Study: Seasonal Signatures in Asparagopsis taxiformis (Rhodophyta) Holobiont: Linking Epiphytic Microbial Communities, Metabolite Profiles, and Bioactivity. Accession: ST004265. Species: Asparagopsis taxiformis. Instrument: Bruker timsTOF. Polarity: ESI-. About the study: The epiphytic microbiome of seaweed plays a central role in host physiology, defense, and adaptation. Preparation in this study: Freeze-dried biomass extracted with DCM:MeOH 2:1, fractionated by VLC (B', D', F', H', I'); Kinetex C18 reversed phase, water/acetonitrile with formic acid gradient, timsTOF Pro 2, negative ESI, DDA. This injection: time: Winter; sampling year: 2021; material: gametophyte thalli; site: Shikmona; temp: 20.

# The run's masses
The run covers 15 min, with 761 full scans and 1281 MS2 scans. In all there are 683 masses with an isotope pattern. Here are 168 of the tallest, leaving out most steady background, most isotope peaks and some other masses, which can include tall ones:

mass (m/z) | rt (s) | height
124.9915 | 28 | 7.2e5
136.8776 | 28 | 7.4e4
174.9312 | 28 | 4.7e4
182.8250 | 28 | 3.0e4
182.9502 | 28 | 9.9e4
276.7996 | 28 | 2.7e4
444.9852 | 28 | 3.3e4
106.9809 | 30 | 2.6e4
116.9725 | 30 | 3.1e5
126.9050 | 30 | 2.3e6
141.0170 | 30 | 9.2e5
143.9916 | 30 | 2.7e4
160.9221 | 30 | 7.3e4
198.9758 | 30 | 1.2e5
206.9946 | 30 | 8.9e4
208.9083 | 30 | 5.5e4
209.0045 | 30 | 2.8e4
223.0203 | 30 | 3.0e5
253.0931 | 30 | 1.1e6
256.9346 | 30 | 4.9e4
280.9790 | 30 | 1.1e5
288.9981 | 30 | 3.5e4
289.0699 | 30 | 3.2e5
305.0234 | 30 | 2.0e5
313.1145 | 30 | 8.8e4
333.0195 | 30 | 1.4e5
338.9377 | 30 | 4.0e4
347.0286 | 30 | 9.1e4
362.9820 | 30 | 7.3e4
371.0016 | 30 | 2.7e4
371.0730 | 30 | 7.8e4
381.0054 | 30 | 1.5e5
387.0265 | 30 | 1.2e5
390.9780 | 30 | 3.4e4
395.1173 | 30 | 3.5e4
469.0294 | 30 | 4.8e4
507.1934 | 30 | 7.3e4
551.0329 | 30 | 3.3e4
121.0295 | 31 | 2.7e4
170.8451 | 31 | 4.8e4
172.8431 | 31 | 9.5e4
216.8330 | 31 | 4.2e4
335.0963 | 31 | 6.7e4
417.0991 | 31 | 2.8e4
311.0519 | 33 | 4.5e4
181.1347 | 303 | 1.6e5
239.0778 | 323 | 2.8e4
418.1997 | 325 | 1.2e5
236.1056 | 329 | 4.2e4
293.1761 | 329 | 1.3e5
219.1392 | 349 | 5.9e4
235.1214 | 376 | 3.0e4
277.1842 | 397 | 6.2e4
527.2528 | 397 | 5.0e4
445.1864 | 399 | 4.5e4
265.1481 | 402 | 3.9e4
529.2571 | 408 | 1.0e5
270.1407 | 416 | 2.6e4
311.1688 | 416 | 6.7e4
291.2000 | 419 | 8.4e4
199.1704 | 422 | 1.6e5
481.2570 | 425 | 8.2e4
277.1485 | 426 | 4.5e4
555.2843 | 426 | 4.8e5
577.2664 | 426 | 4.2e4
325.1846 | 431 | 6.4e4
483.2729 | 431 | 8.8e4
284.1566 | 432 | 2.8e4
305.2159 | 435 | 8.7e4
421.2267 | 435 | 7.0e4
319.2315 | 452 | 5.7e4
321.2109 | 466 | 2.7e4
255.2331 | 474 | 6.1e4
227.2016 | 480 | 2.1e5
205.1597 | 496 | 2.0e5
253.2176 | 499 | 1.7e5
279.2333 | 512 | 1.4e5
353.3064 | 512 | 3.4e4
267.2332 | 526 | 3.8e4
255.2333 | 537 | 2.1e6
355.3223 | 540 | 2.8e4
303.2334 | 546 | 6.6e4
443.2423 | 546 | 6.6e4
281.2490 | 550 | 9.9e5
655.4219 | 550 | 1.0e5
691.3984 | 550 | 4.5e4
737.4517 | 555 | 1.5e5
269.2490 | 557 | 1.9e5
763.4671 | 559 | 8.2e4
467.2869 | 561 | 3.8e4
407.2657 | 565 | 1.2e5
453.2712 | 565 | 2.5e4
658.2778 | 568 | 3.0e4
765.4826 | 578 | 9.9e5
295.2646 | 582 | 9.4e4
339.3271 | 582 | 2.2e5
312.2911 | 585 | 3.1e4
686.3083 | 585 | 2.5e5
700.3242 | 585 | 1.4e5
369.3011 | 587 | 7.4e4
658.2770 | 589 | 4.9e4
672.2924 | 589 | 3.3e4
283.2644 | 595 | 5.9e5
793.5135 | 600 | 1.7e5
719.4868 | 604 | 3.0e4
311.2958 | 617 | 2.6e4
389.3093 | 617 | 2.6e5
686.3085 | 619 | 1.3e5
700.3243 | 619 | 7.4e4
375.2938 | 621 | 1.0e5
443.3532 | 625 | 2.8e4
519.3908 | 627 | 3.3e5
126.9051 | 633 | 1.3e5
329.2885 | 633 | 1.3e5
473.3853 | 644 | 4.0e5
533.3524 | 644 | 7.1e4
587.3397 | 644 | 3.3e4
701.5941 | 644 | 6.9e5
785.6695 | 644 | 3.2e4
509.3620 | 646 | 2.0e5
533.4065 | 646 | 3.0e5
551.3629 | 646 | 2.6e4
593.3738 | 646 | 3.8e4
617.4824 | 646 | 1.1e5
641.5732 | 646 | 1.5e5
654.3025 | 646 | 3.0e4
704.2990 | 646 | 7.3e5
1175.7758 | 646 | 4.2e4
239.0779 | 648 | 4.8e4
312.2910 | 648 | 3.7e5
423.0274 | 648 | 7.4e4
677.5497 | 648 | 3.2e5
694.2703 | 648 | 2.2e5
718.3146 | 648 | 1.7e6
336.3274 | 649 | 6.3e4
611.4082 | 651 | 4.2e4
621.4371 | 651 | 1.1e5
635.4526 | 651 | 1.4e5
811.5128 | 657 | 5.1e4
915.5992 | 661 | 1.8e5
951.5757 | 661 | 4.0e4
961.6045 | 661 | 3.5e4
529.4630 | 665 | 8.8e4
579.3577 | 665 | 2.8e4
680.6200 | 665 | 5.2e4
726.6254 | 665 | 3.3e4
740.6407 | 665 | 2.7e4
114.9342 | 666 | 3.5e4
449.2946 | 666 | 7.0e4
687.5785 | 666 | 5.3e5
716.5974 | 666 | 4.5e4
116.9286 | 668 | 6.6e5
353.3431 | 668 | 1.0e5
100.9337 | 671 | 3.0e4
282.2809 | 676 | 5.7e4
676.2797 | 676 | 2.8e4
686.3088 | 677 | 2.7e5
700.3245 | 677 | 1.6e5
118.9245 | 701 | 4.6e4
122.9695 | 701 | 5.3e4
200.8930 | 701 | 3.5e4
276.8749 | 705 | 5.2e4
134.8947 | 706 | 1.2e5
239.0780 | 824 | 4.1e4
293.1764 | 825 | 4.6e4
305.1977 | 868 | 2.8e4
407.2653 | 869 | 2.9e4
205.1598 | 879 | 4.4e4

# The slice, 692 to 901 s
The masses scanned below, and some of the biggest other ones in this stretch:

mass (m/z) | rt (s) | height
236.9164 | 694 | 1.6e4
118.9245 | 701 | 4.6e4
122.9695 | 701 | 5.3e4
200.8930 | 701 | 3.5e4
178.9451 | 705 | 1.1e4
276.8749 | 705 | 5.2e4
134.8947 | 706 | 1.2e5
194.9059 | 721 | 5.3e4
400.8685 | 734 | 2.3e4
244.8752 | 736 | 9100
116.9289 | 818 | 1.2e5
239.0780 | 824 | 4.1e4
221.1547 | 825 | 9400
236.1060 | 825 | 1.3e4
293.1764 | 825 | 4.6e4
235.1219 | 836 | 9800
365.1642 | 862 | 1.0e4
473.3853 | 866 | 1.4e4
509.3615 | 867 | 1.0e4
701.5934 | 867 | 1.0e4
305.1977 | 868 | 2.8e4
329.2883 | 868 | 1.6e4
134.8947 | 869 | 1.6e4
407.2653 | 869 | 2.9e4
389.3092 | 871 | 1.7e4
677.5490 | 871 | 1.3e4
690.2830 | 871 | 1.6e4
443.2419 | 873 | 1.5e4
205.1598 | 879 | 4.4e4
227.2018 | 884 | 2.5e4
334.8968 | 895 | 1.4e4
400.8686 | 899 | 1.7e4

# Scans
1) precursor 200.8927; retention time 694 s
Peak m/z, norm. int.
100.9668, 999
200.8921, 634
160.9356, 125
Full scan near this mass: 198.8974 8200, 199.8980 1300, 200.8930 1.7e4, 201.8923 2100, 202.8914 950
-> Likely inorganic or metal-containing ion. This scan alone may not settle the call. Estimated probability 0.78.

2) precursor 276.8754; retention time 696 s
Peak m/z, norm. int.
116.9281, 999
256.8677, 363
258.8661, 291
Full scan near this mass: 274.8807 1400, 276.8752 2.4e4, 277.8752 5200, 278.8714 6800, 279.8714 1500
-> Likely inorganic or metal-containing ion. Estimated probability 0.80.

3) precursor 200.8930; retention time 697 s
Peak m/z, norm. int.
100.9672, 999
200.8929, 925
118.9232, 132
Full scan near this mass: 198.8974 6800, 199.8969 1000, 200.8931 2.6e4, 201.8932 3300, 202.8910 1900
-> Likely inorganic or metal-containing ion. This scan alone may not settle the call. Estimated probability 0.78.

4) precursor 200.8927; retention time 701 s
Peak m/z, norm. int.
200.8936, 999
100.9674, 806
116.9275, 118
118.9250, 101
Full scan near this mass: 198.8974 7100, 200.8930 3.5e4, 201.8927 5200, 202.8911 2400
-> Likely inorganic or metal-containing ion. This scan alone may not settle the call. Estimated probability 0.78.

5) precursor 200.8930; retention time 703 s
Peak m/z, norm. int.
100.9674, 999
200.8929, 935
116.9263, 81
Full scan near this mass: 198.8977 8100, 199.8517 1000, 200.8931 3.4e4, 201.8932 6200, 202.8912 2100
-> Likely inorganic or metal-containing ion. This scan alone may not settle the call. Estimated probability 0.78.

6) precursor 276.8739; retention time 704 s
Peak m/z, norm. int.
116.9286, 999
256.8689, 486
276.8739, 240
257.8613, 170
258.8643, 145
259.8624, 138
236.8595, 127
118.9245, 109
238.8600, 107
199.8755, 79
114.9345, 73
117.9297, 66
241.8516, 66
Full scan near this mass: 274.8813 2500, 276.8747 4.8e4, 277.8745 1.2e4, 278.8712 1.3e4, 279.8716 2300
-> Likely inorganic or metal-containing ion. Estimated probability 0.80.

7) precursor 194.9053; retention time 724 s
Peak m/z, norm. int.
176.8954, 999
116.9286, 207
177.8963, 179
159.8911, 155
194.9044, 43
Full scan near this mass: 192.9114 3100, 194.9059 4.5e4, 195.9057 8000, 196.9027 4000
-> Likely inorganic or metal-containing ion. Estimated probability 0.80.

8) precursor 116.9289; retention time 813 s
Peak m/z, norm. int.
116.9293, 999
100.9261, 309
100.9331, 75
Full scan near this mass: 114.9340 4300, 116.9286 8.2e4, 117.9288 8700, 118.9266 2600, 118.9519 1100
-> Likely inorganic or metal-containing ion. This scan alone may not settle the call. Estimated probability 0.78.

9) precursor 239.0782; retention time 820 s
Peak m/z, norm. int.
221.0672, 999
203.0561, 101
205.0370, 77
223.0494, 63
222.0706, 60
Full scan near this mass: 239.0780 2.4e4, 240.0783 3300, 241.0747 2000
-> C8H15O8-; most likely C8H16O8 as [M-H]-. No structure assigned. This scan alone may not settle the call. Estimated probability 0.76.
Chance of each structure for C8H16O8 [M-H]-:
- 3,4,5,6,7,8-hexahydroxyoctanoic acid, O=C(O)CC(O)C(O)C(O)C(O)C(O)CO: 0.05
- cyclooctane-1,2,3,4,5,6,7,8-octol, OC1C(O)C(O)C(O)C(O)C(O)C(O)C1O: 0.05
- 2,4,5,6,7,8-hexahydroxyoctanoic acid, O=C(O)C(O)CC(O)C(O)C(O)C(O)CO (in silico): 0.03
- something else: 0.87
Assigned peaks:
- m/z 221.0672 C8H13O7-
- m/z 203.0561 C8H11O6-

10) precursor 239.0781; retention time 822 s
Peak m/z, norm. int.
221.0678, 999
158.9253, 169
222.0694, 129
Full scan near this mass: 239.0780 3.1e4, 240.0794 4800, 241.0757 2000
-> C8H15O8-; most likely C8H16O8 as [M-H]-. No structure assigned. This scan alone may not settle the call. Estimated probability 0.72.
Assigned peaks:
- m/z 221.0678 C8H13O7-

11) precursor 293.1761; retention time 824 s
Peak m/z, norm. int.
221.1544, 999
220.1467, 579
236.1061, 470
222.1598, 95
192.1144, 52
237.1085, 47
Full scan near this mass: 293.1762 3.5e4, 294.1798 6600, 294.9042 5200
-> Ion formula C17H25O4-; adduct and structure open. Estimated probability 1.00. Likely class: Prenol lipids.
Assigned peaks:
- m/z 236.1061 C13H16O4-•
- m/z 221.1544 C14H21O2-
- m/z 220.1467 C14H20O2-•

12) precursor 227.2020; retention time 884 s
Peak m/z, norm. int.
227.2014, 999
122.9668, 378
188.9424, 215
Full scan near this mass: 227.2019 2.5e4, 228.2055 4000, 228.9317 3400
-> Ion formula probably C14H27O2-.

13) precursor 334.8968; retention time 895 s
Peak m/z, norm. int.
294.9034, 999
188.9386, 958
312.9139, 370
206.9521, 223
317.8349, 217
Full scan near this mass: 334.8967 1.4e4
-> Likely inorganic or metal-containing ion. Estimated probability 0.80.

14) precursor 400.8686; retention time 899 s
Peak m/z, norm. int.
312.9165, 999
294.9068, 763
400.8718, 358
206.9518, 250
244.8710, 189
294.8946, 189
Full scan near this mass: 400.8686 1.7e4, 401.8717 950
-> Likely inorganic or metal-containing ion. Estimated probability 0.80.

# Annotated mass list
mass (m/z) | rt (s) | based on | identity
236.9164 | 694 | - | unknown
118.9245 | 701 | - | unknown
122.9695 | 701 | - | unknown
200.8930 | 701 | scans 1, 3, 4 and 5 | probably an inorganic or metal-containing ion
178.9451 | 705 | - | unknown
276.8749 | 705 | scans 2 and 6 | probably an inorganic or metal-containing ion
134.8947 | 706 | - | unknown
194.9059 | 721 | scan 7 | probably an inorganic or metal-containing ion
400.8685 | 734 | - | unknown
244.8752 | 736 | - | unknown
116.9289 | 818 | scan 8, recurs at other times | probably an inorganic or metal-containing ion (perhaps background, or a peak's tail)
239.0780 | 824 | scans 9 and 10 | probably C8H16O8 [M-H]-
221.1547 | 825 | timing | probably an in-source fragment of the molecule that gives 293.1764 (C17H25O4-)
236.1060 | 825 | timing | probably an in-source fragment of the molecule that gives 293.1764 (C17H25O4-)
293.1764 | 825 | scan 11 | C17H25O4-
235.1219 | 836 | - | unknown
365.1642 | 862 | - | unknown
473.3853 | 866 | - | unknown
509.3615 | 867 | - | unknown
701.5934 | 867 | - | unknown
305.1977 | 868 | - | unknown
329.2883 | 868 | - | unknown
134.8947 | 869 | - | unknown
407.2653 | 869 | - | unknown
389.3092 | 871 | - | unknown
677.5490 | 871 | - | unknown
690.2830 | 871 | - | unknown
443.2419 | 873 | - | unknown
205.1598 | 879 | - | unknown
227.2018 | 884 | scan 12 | tentatively C14H27O2-
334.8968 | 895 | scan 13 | probably an inorganic or metal-containing ion
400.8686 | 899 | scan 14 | probably an inorganic or metal-containing ion